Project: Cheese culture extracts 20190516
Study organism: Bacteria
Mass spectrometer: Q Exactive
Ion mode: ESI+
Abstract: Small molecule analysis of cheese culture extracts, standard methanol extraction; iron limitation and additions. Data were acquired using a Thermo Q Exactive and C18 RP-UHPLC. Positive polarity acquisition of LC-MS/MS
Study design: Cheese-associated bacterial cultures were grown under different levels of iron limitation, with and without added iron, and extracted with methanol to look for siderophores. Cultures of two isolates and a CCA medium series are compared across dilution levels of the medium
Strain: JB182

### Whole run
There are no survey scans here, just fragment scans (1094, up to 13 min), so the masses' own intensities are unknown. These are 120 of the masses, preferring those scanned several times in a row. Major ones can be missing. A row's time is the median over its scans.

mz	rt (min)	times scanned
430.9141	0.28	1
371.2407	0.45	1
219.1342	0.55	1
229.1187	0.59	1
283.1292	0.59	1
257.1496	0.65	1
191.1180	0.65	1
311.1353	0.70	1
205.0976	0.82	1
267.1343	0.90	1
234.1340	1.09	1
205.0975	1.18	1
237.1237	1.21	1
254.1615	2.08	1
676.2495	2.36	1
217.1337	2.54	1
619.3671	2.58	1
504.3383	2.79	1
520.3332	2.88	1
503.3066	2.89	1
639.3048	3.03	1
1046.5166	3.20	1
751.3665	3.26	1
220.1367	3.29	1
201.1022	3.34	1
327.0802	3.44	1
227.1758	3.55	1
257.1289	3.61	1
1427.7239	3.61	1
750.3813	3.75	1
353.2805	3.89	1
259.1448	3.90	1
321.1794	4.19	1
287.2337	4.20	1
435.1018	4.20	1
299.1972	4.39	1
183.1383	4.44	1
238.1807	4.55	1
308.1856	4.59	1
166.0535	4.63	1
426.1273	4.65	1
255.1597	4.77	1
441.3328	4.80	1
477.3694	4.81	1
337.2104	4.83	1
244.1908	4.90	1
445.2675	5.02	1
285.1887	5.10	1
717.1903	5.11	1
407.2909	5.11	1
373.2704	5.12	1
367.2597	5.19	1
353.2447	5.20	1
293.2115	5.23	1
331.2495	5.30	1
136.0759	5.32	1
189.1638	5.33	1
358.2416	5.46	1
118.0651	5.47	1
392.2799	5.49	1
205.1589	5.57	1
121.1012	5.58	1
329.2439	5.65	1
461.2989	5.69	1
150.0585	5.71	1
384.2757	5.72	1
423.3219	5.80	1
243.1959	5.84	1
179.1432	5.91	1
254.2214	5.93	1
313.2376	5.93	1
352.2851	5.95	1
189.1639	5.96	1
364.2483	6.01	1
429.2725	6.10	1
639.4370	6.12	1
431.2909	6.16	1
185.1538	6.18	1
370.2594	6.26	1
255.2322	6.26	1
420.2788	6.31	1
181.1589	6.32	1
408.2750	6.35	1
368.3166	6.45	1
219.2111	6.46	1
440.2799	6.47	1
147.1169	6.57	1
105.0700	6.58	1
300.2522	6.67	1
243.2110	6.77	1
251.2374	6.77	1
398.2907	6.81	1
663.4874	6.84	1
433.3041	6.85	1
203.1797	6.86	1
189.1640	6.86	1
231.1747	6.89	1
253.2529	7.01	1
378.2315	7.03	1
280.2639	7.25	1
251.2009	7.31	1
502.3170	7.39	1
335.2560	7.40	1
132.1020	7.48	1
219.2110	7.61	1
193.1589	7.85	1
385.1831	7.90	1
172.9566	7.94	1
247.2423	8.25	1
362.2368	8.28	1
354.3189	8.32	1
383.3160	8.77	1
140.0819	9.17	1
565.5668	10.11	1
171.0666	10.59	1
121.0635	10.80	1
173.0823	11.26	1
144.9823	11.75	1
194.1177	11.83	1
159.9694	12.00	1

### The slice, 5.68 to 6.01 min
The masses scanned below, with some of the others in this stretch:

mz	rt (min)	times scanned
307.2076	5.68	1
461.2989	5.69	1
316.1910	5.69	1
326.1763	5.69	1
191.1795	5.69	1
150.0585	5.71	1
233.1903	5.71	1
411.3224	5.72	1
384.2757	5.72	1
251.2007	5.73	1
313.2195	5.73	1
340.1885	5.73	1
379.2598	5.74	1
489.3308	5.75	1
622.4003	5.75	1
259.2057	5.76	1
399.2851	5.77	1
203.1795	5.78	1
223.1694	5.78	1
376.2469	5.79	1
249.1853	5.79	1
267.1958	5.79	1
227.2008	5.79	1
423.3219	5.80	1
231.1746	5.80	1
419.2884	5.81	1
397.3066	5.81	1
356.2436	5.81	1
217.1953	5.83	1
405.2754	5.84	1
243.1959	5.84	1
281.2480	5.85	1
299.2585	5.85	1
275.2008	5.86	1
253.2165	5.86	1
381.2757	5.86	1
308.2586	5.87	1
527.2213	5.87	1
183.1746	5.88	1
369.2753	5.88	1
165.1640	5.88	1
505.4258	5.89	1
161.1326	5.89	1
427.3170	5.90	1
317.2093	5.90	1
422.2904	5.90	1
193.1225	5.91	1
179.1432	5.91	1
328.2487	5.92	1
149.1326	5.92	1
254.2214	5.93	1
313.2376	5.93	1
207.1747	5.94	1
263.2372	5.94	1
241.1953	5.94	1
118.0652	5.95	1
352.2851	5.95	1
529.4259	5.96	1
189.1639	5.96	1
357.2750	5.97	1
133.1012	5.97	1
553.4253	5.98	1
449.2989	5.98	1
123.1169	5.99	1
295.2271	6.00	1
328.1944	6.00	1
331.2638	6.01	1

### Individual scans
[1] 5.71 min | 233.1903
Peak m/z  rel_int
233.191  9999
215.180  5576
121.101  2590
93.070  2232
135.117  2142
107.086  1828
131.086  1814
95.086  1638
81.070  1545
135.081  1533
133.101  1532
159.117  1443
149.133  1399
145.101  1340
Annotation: Composition C16H25O+; not identified further.
Peak assignments:
81.070 = C6H9+ loss of C10H16O
93.070 = C7H9+ loss of C9H16O
95.086 = C7H11+ loss of C9H14O
107.086 = C8H11+ loss of C8H14O
121.101 = C9H13+ loss of C7H12O
131.086 = C10H11+ loss of C6H14O
133.101 = C10H13+ loss of C6H12O
135.081 = C9H11O+ loss of C7H14
135.117 = C10H15+ loss of C6H10O
145.101 = C11H13+ loss of C5H12O
149.133 = C11H17+ loss of C5H8O
159.117 = C12H15+ loss of C4H10O
215.180 = C16H23+ loss of H2O
233.191 = precursor

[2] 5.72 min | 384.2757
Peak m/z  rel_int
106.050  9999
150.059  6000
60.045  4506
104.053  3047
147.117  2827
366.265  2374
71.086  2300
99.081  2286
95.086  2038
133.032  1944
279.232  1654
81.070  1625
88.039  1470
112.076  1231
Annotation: C21H38NO5+; most likely C21H37NO5 as [M+H]+. No structure assigned. Likely class: Carboxylic acids and derivatives.
Peak assignments:
60.045 = C2H6NO+
71.086 = C5H11+
81.070 = C6H9+
88.039 = C3H6NO2+
95.086 = C7H11+
99.081 = C6H11O+
106.050 = C3H8NO3+
112.076 = C6H10NO+
147.117 = C11H15+
279.232 = C18H31O2+ loss of C3H7NO3
366.265 = C21H36NO4+ loss of H2O

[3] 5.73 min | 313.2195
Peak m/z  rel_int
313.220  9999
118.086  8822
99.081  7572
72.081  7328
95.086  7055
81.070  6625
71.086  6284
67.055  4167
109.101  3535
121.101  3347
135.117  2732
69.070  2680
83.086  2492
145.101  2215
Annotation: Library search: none. No confident formula. Fragments with one fitting formula: 135.117 C10H15+, 121.101 C9H13+, 118.086 C5H12NO2+, 109.101 C8H13+, 99.081 C6H11O+, 95.086 C7H11+, 83.086 C6H11+, 81.070 C6H9+, 72.081 C4H10N+, 71.086 C5H11+, 69.070 C5H9+, 67.055 C5H7+.

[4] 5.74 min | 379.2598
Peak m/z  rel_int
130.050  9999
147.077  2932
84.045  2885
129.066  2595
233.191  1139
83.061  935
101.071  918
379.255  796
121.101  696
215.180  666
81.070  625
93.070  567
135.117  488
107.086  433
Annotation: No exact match. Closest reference: FA 18:3 amide of glutamine ([M+H]+ 407.2904), shifted by -28.0313 (-C2H4). That gives C21H34N2O4 ([M+H]+). Likely change: C2H4 fewer (chain two carbons shorter).
Peak assignments:
81.070 = C6H9+
83.061 = C4H7N2+
84.045 = C4H6NO+
93.070 = C7H9+
101.071 = C4H9N2O+
107.086 = C8H11+
121.101 = C9H13+
129.066 = C5H9N2O2+
130.050 = C5H8NO3+
135.117 = C10H15+
147.077 = C5H11N2O3+
215.180 = C16H23+ loss of C5H12N2O4
233.191 = C16H25O+ loss of C5H10N2O3
379.255 = precursor

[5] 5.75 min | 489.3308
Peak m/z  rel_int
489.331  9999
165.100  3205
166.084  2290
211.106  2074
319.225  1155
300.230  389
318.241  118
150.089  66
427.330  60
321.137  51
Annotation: C26H46N2NaO5+; most likely C26H46N2O5 as [M+Na]+. No structure assigned. Likely class: Carboxylic acids and derivatives.
Peak assignments:
165.100 = C7H14N2NaO+
166.084 = C7H13NNaO2+
211.106 = C8H16N2NaO3+
300.230 = C18H31NNaO+ loss of C8H15NO4
319.225 = C18H32NaO3+ loss of C8H14N2O2
489.331 = precursor

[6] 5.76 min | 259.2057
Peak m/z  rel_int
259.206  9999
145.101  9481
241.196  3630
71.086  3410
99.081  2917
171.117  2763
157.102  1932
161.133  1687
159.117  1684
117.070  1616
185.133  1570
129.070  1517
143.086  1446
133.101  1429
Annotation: Composition C18H27O+; not identified further.
Peak assignments:
71.086 = C5H11+ loss of C13H16O
99.081 = C6H11O+ loss of C12H16
117.070 = C9H9+ loss of C9H18O
129.070 = C10H9+ loss of C8H18O
133.101 = C10H13+ loss of C8H14O
143.086 = C11H11+ loss of C7H16O
145.101 = C11H13+ loss of C7H14O
157.102 = C12H13+ loss of C6H14O
159.117 = C12H15+ loss of C6H12O
161.133 = C12H17+ loss of C6H10O
171.117 = C13H15+ loss of C5H12O
185.133 = C14H17+ loss of C4H10O
241.196 = C18H25+ loss of H2O
259.206 = precursor

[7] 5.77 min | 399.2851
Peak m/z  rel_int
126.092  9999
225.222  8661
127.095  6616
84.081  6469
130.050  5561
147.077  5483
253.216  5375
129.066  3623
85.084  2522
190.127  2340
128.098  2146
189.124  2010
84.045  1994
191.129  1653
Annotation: Tentative composition C21H39N2O5+. Another ion of the same compound would help confirm this.
Peak assignments:
84.045 = C4H6NO+
84.081 = C5H10N+
126.092 = C7H12NO+
129.066 = C5H9N2O2+
130.050 = C5H8NO3+
147.077 = C5H11N2O3+
189.124 = C8H17N2O3+
225.222 = C15H29O+ loss of C6H10N2O4
253.216 = C16H29O2+ loss of C5H10N2O3

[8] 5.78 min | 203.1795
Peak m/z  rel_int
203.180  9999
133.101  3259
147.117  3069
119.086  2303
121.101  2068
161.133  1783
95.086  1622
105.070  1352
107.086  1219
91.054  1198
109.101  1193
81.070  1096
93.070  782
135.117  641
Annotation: Composition C15H23+; not identified further.
Peak assignments:
81.070 = C6H9+ loss of C9H14
91.054 = C7H7+ loss of C8H16
93.070 = C7H9+ loss of C8H14
95.086 = C7H11+ loss of C8H12
105.070 = C8H9+ loss of C7H14
107.086 = C8H11+ loss of C7H12
109.101 = C8H13+ loss of C7H10
119.086 = C9H11+ loss of C6H12
121.101 = C9H13+ loss of C6H10
133.101 = C10H13+ loss of C5H10
135.117 = C10H15+ loss of C5H8
147.117 = C11H15+ loss of C4H8
161.133 = C12H17+ loss of C3H6
203.180 = precursor

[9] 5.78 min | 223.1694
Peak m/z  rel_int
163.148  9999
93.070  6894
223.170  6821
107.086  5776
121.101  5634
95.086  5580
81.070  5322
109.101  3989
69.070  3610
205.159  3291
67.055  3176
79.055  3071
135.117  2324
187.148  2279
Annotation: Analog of b-Caryophyllene oxide (C=C1CCC2OC2(C)CCC2C1CC2(C)C); mass difference +1.9793, +O -CH2. That gives C14H22O2 ([M+H]+). Treat the relationship as a lead only.
Peak assignments:
67.055 = C5H7+ loss of C9H16O2
69.070 = C5H9+ loss of C9H14O2
79.055 = C6H7+ loss of C8H16O2
81.070 = C6H9+ loss of C8H14O2
93.070 = C7H9+ loss of C7H14O2
95.086 = C7H11+ loss of C7H12O2
107.086 = C8H11+ loss of C6H12O2
109.101 = C8H13+ loss of C6H10O2
121.101 = C9H13+ loss of C5H10O2
135.117 = C10H15+ loss of C4H8O2
163.148 = C12H19+ loss of C2H4O2
205.159 = C14H21O+ loss of H2O
223.170 = precursor

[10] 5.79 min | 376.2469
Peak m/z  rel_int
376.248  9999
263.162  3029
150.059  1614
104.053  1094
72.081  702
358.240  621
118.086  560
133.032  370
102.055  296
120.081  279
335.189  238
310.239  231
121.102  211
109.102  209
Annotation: Tentative composition C20H35NNaO4+. Another ion of the same compound would help confirm this.
Peak assignments:
72.081 = C4H10N+
102.055 = C4H8NO2+
109.102 = C8H13+
118.086 = C5H12NO2+
120.081 = C8H10N+
121.102 = C9H13+
263.162 = C14H24NaO3+ loss of C6H11NO
376.248 = precursor

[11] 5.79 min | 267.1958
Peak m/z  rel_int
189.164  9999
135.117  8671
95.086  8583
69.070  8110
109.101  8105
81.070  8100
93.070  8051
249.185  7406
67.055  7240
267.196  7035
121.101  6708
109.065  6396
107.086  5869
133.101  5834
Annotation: Composition C16H27O3+; not identified further.
Peak assignments:
67.055 = C5H7+
69.070 = C5H9+ loss of C11H18O3
81.070 = C6H9+ loss of C10H18O3
93.070 = C7H9+ loss of C9H18O3
95.086 = C7H11+ loss of C9H16O3
107.086 = C8H11+ loss of C8H16O3
109.065 = C7H9O+ loss of C9H18O2
109.101 = C8H13+ loss of C8H14O3
121.101 = C9H13+ loss of C7H14O3
133.101 = C10H13+ loss of C6H14O3
135.117 = C10H15+ loss of C6H12O3
189.164 = C14H21+ loss of C2H6O3
249.185 = C16H25O2+ loss of H2O
267.196 = precursor

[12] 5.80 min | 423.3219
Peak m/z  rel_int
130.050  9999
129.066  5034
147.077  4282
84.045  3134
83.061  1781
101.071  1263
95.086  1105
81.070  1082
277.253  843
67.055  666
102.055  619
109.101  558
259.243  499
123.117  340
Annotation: C24H43N2O4+; most likely C24H42N2O4 as [M+H]+. No structure assigned. Likely class: Carboxylic acids and derivatives.
Peak assignments:
67.055 = C5H7+
81.070 = C6H9+
83.061 = C4H7N2+
84.045 = C4H6NO+
95.086 = C7H11+
101.071 = C4H9N2O+
102.055 = C4H8NO2+
109.101 = C8H13+
129.066 = C5H9N2O2+
130.050 = C5H8NO3+
147.077 = C5H11N2O3+
259.243 = C19H31+ loss of C5H12N2O4
277.253 = C19H33O+ loss of C5H10N2O3

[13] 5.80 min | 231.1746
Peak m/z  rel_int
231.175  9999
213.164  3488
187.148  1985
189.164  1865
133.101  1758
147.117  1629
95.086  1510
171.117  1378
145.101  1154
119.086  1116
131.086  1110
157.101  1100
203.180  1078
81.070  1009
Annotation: Level 3: related to the [M+H-2H2O]+ ion of 5-hydroxyculmorin, CC1(C)C(O)CCC2(C)C3C(O)CC2(C)C(O)C31, with +C (+12.0000 Da). That gives C16H23O+.
Peak assignments:
81.070 = C6H9+ loss of C10H14O
95.086 = C7H11+ loss of C9H12O
119.086 = C9H11+ loss of C7H12O
131.086 = C10H11+ loss of C6H12O
133.101 = C10H13+ loss of C6H10O
145.101 = C11H13+ loss of C5H10O
147.117 = C11H15+ loss of C5H8O
157.101 = C12H13+ loss of C4H10O
171.117 = C13H15+ loss of C3H8O
187.148 = C14H19+ loss of C2H4O
189.164 = C14H21+ loss of C2H2O
203.180 = C15H23+ loss of CO
213.164 = C16H21+ loss of H2O
231.175 = precursor

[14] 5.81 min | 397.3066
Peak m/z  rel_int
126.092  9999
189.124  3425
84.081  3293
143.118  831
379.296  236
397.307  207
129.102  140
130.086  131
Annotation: C22H41N2O4+; most likely C22H40N2O4 as [M+H]+. No structure assigned. Likely class: Carboxylic acids and derivatives.
Peak assignments:
84.081 = C5H10N+
126.092 = C7H12NO+
143.118 = C7H15N2O+
189.124 = C8H17N2O3+
397.307 = precursor

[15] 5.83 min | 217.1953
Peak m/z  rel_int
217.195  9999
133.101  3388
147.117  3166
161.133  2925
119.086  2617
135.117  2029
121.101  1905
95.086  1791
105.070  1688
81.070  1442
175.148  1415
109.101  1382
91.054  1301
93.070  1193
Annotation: Composition C16H25+; not identified further.
Peak assignments:
81.070 = C6H9+ loss of C10H16
91.054 = C7H7+ loss of C9H18
93.070 = C7H9+ loss of C9H16
95.086 = C7H11+ loss of C9H14
105.070 = C8H9+ loss of C8H16
109.101 = C8H13+ loss of C8H12
119.086 = C9H11+ loss of C7H14
121.101 = C9H13+ loss of C7H12
133.101 = C10H13+ loss of C6H12
135.117 = C10H15+ loss of C6H10
147.117 = C11H15+ loss of C5H10
161.133 = C12H17+ loss of C4H8
175.148 = C13H19+ loss of C3H6
217.195 = precursor

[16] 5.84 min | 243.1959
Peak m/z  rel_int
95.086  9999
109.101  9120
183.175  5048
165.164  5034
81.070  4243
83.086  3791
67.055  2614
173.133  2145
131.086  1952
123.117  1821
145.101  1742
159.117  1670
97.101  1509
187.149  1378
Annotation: Composition C14H27O3+; not identified further.
Possible structures for C14H26O3 [M+H]+ (probability):
[(Z)-12-hydroxydodec-9-enyl] acetate, CC(=O)OCCCCCCCCC=CCCO (0.15)
not listed (0.85)
Peak assignments:
67.055 = C5H7+ loss of C9H20O3
81.070 = C6H9+ loss of C8H18O3
83.086 = C6H11+ loss of C8H16O3
95.086 = C7H11+ loss of C7H16O3
97.101 = C7H13+ loss of C7H14O3
109.101 = C8H13+ loss of C6H14O3
123.117 = C9H15+ loss of C5H12O3
131.086 = C10H11+
145.101 = C11H13+
159.117 = C12H15+
165.164 = C12H21+ loss of C2H6O3
173.133 = C13H17+
183.175 = C12H23O+ loss of C2H4O2

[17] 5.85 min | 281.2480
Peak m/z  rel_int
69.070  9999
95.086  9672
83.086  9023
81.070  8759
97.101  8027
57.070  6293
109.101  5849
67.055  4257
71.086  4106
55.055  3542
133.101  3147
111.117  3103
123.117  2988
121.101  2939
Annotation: Composition C18H33O2+; not identified further. Likely class: Fatty Acyls.
Peak assignments:
55.055 = C4H7+
57.070 = C4H9+
67.055 = C5H7+
69.070 = C5H9+
71.086 = C5H11+
81.070 = C6H9+
83.086 = C6H11+ loss of C12H22O2
95.086 = C7H11+ loss of C11H22O2
97.101 = C7H13+ loss of C11H20O2
109.101 = C8H13+ loss of C10H20O2
111.117 = C8H15+ loss of C10H18O2
121.101 = C9H13+ loss of C9H20O2
123.117 = C9H15+ loss of C9H18O2
133.101 = C10H13+

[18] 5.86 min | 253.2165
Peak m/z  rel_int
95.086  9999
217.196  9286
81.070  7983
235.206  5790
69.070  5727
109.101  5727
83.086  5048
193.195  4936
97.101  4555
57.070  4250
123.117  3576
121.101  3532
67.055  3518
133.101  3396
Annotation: Composition C16H29O2+; not identified further. Likely class: Fatty Acyls.
Peak assignments:
57.070 = C4H9+ loss of C12H20O2
67.055 = C5H7+ loss of C11H22O2
69.070 = C5H9+ loss of C11H20O2
81.070 = C6H9+ loss of C10H20O2
83.086 = C6H11+ loss of C10H18O2
95.086 = C7H11+ loss of C9H18O2
97.101 = C7H13+ loss of C9H16O2
109.101 = C8H13+ loss of C8H16O2
121.101 = C9H13+ loss of C7H16O2
123.117 = C9H15+ loss of C7H14O2
133.101 = C10H13+
193.195 = C14H25+ loss of C2H4O2
217.196 = C16H25+ loss of 2 H2O
235.206 = C16H27O+ loss of H2O

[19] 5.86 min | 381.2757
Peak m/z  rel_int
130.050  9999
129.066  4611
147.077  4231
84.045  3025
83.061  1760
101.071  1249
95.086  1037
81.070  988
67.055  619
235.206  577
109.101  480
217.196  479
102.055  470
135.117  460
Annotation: Composition C21H37N2O4+; not identified further. Likely class: Carboxylic acids and derivatives.
Peak assignments:
67.055 = C5H7+
81.070 = C6H9+
83.061 = C4H7N2+
84.045 = C4H6NO+
95.086 = C7H11+
101.071 = C4H9N2O+
102.055 = C4H8NO2+
109.101 = C8H13+
129.066 = C5H9N2O2+
130.050 = C5H8NO3+
135.117 = C10H15+
147.077 = C5H11N2O3+
217.196 = C16H25+ loss of C5H12N2O4
235.206 = C16H27O+ loss of C5H10N2O3

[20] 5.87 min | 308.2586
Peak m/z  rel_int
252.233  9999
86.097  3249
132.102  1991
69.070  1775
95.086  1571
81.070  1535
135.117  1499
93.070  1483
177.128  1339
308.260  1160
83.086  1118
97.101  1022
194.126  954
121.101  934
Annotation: Composition C19H34NO2+; not identified further.
Peak assignments:
69.070 = C5H9+
81.070 = C6H9+
83.086 = C6H11+
86.097 = C5H12N+
93.070 = C7H9+
95.086 = C7H11+
97.101 = C7H13+
121.101 = C9H13+ loss of C10H21NO2
132.102 = C6H14NO2+ loss of C13H20
135.117 = C10H15+ loss of C9H19NO2
177.128 = C12H17O+ loss of C7H17NO
252.233 = C16H30NO+ loss of C3H4O
308.260 = precursor

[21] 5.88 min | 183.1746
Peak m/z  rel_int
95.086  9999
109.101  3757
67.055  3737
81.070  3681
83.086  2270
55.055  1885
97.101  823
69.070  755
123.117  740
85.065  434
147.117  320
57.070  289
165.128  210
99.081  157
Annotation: Composition C12H23O+; not identified further.
Peak assignments:
55.055 = C4H7+ loss of C8H16O
67.055 = C5H7+ loss of C7H16O
69.070 = C5H9+ loss of C7H14O
81.070 = C6H9+ loss of C6H14O
83.086 = C6H11+ loss of C6H12O
85.065 = C5H9O+ loss of C7H14
95.086 = C7H11+ loss of C5H12O
97.101 = C7H13+ loss of C5H10O
109.101 = C8H13+ loss of C4H10O
123.117 = C9H15+ loss of C3H8O

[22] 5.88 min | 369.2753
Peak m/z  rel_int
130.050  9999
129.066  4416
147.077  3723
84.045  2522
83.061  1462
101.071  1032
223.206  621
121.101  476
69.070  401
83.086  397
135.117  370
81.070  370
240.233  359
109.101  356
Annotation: C20H37N2O4+; most likely C20H36N2O4 as [M+H]+. No structure assigned. Likely class: Carboxylic acids and derivatives.
Peak assignments:
69.070 = C5H9+
83.061 = C4H7N2+
84.045 = C4H6NO+
101.071 = C4H9N2O+
121.101 = C9H13+
129.066 = C5H9N2O2+
130.050 = C5H8NO3+
147.077 = C5H11N2O3+
223.206 = C15H27O+ loss of C5H10N2O3

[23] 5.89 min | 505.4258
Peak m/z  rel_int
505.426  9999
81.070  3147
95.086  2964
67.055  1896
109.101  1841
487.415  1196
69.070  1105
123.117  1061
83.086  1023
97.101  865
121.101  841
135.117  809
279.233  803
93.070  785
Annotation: Composition C32H57O4+; not identified further.
Peak assignments:
67.055 = C5H7+
69.070 = C5H9+
81.070 = C6H9+
83.086 = C6H11+
93.070 = C7H9+
95.086 = C7H11+
97.101 = C7H13+
109.101 = C8H13+
121.101 = C9H13+
123.117 = C9H15+
135.117 = C10H15+
279.233 = C18H31O2+
487.415 = C32H55O3+ loss of H2O
505.426 = precursor

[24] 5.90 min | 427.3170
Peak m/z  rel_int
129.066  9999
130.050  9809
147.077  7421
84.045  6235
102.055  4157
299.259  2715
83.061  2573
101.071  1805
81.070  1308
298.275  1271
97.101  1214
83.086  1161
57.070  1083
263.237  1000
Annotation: C23H43N2O5+; most likely C23H42N2O5 as [M+H]+. No structure assigned. Likely class: Carboxylic acids and derivatives.
Peak assignments:
57.070 = C4H9+
81.070 = C6H9+
83.061 = C4H7N2+
83.086 = C6H11+
84.045 = C4H6NO+
97.101 = C7H13+
101.071 = C4H9N2O+
102.055 = C4H8NO2+
129.066 = C5H9N2O2+
130.050 = C5H8NO3+
147.077 = C5H11N2O3+
263.237 = C18H31O+ loss of C5H12N2O4
298.275 = C18H36NO2+ loss of C5H7NO3
299.259 = C18H35O3+ loss of C5H8N2O2

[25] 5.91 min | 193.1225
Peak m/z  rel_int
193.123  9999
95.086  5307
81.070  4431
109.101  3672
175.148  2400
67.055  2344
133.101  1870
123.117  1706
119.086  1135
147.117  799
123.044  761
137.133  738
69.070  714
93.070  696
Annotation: Composition C12H17O2+; not identified further.
Peak assignments:
67.055 = C5H7+ loss of C7H10O2
69.070 = C5H9+ loss of C7H8O2
81.070 = C6H9+ loss of C6H8O2
93.070 = C7H9+ loss of C5H8O2
95.086 = C7H11+ loss of C5H6O2
109.101 = C8H13+ loss of C4H4O2
119.086 = C9H11+ loss of C3H6O2
123.044 = C7H7O2+ loss of C5H10
123.117 = C9H15+ loss of C3H2O2
133.101 = C10H13+ loss of C2H4O2
137.133 = C10H17+ loss of C2O2
147.117 = C11H15+ loss of CH2O2
193.123 = precursor

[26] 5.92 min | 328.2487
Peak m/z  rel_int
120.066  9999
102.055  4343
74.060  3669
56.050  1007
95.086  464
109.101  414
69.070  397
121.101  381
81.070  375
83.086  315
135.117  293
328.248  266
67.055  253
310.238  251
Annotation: C18H34NO4+; most likely C18H33NO4 as [M+H]+. No structure assigned. Likely class: Carboxylic acids and derivatives.
Peak assignments:
56.050 = C3H6N+
74.060 = C3H8NO+
95.086 = C7H11+
102.055 = C4H8NO2+
109.101 = C8H13+
120.066 = C4H10NO3+
328.248 = precursor

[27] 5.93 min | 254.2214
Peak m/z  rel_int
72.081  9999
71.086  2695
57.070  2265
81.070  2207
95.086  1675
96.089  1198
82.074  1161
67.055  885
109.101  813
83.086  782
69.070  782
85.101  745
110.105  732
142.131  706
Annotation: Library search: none. No confident formula. Fragments with one fitting formula: 109.101 C8H13+, 95.086 C7H11+, 85.101 C6H13+, 83.086 C6H11+, 81.070 C6H9+, 72.081 C4H10N+, 71.086 C5H11+, 69.070 C5H9+, 67.055 C5H7+, 57.070 C4H9+.

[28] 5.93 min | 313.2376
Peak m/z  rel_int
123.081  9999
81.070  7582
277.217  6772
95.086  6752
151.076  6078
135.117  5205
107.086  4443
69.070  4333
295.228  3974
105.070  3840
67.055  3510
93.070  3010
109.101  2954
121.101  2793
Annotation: Level 3: related to FA 18:2;O, with +O (+15.9949 Da). Formula C18H32O4, [M+H]+. Most simply an extra oxygen (hydroxylated or oxidized form), position undetermined. The link is tentative.
Peak assignments:
67.055 = C5H7+
69.070 = C5H9+
81.070 = C6H9+
93.070 = C7H9+
95.086 = C7H11+
105.070 = C8H9+
107.086 = C8H11+
109.101 = C8H13+
121.101 = C9H13+ loss of C9H20O4
123.081 = C8H11O+ loss of C10H22O3
135.117 = C10H15+ loss of C8H18O4
151.076 = C9H11O2+
277.217 = C18H29O2+ loss of 2 H2O
295.228 = C18H31O3+ loss of H2O

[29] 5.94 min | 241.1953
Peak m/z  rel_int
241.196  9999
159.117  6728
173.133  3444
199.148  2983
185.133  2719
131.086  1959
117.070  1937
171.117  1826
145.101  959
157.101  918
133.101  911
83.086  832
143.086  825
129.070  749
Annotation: Composition C18H25+; not identified further.
Peak assignments:
83.086 = C6H11+ loss of C12H14
117.070 = C9H9+ loss of C9H16
129.070 = C10H9+ loss of C8H16
131.086 = C10H11+ loss of C8H14
133.101 = C10H13+ loss of C8H12
143.086 = C11H11+ loss of C7H14
145.101 = C11H13+ loss of C7H12
157.101 = C12H13+ loss of C6H12
159.117 = C12H15+ loss of C6H10
171.117 = C13H15+ loss of C5H10
173.133 = C13H17+ loss of C5H8
185.133 = C14H17+ loss of C4H8
199.148 = C15H19+ loss of C3H6
241.196 = precursor

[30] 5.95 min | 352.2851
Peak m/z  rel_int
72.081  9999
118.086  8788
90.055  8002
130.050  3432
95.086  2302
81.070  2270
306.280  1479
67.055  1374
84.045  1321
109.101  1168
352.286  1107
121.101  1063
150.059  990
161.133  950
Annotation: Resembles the [M+H]+ spectrum of FA 15:2 amide of valine (m/z 338.2690); the precursor differs by +CH2. Formula C21H37NO3, [M+H]+. The formula is firmer than the structure.
Peak assignments:
67.055 = C5H7+
72.081 = C4H10N+
81.070 = C6H9+
90.055 = C3H8NO2+
95.086 = C7H11+
109.101 = C8H13+
118.086 = C5H12NO2+
121.101 = C9H13+
161.133 = C12H17+ loss of C9H21NO3
306.280 = C20H36NO+ loss of CH2O2
352.286 = precursor

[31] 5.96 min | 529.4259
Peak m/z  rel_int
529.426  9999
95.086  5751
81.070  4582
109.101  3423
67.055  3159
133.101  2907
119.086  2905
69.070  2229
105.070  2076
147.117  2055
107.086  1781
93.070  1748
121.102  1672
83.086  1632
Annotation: Composition C34H57O4+; not identified further.
Peak assignments:
67.055 = C5H7+
69.070 = C5H9+
81.070 = C6H9+
83.086 = C6H11+
93.070 = C7H9+
95.086 = C7H11+
105.070 = C8H9+
107.086 = C8H11+
109.101 = C8H13+
119.086 = C9H11+
121.102 = C9H13+
133.101 = C10H13+
147.117 = C11H15+
529.426 = precursor

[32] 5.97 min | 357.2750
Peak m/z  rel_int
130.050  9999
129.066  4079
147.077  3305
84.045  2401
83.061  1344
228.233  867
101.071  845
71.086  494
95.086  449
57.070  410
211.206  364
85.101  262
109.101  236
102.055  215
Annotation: Gln-C14:0, C19H36N2O4, [M+H]+, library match (level 2). SMILES CCCCCCCCCCCCCC(=O)NC(CCC(N)=O)C(=O)O The spectrum does not place double bonds or branches.
Peak assignments:
83.061 = C4H7N2+
84.045 = C4H6NO+
85.101 = C6H13+
95.086 = C7H11+
101.071 = C4H9N2O+
102.055 = C4H8NO2+
109.101 = C8H13+
129.066 = C5H9N2O2+
130.050 = C5H8NO3+
147.077 = C5H11N2O3+
211.206 = C14H27O+ loss of C5H10N2O3
228.233 = C14H30NO+ loss of C5H7NO3

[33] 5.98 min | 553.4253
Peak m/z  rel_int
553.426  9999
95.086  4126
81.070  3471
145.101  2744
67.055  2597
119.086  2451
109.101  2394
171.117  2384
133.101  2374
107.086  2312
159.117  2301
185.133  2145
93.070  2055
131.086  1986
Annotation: Tentative composition C36H57O4+.
Peak assignments:
67.055 = C5H7+
81.070 = C6H9+
93.070 = C7H9+
95.086 = C7H11+
107.086 = C8H11+
109.101 = C8H13+
119.086 = C9H11+
131.086 = C10H11+
133.101 = C10H13+
145.101 = C11H13+
159.117 = C12H15+
171.117 = C13H15+
185.133 = C14H17+
553.426 = precursor

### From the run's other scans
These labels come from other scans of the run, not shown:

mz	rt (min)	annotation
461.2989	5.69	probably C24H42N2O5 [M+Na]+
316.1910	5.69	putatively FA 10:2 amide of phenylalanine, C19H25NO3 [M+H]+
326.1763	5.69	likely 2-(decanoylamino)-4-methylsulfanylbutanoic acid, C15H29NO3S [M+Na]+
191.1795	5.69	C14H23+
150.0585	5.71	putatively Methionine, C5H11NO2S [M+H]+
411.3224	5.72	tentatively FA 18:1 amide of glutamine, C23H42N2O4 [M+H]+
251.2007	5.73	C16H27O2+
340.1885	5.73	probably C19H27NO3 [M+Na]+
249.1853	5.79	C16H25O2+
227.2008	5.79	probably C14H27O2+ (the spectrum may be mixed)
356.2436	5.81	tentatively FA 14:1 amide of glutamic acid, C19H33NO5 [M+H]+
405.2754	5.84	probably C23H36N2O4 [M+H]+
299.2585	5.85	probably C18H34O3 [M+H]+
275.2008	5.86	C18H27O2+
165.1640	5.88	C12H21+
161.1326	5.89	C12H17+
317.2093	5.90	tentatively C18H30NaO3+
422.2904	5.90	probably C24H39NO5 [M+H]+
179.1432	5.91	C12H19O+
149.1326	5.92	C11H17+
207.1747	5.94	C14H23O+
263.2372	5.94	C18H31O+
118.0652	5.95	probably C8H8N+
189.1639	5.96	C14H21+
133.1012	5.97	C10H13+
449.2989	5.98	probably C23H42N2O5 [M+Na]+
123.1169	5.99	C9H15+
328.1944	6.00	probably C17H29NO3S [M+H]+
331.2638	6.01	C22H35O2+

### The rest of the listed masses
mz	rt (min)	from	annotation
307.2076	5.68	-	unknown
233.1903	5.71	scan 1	C16H25O+
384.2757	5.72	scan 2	probably C21H37NO5 [M+H]+
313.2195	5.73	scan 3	unknown
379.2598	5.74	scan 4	probably C21H34N2O4 [M+H]+
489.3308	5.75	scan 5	probably C26H46N2O5 [M+Na]+
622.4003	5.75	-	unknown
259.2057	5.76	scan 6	C18H27O+
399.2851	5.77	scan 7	tentatively C21H39N2O5+
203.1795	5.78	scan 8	C15H23+
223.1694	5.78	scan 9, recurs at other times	probably C14H22O2 [M+H]+ (perhaps background, or a peak's tail)
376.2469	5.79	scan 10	tentatively C20H35NNaO4+
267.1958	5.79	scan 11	C16H27O3+
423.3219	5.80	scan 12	probably C24H42N2O4 [M+H]+
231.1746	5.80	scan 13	C16H23O+
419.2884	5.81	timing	probably [M+Na]+ of the molecule that gives 397.3066 (C22H40N2O4)
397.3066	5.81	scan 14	probably C22H40N2O4 [M+H]+
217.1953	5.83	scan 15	C16H25+
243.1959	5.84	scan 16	C14H27O3+
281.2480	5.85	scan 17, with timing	probably [M+H-H2O]+ of the molecule that gives 299.2585 (C18H34O3)
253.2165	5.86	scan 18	C16H29O2+
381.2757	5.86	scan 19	C21H37N2O4+
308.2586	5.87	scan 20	C19H34NO2+
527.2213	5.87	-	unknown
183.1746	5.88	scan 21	C12H23O+
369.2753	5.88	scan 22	probably C20H36N2O4 [M+H]+
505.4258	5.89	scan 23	C32H57O4+
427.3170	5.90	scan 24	probably C23H42N2O5 [M+H]+
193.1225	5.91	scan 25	C12H17O2+
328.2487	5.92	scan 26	probably C18H33NO4 [M+H]+
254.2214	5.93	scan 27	unknown
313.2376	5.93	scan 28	probably C18H32O4 [M+H]+
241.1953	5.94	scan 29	C18H25+
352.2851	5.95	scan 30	probably C21H37NO3 [M+H]+
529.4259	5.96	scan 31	C34H57O4+
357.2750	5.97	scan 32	putatively Gln-C14:0 or an isomer, C19H36N2O4 [M+H]+
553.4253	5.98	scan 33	tentatively C36H57O4+
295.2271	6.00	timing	probably [M+H-H2O]+ of the molecule that gives 313.2376 (C18H32O4)

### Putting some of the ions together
- At 5.81 min, 2 masses probably come from one molecule, C22H40N2O4: 397.3066 [M+H]+ and 419.2884 [M+Na]+.
- At 5.85 min, 2 masses probably come from one molecule, C18H34O3: 299.2585 [M+H]+ and 281.2480 [M+H-H2O]+.
- At 5.93 min, 2 masses probably come from one molecule, C18H32O4: 313.2376 [M+H]+ and 295.2271 [M+H-H2O]+.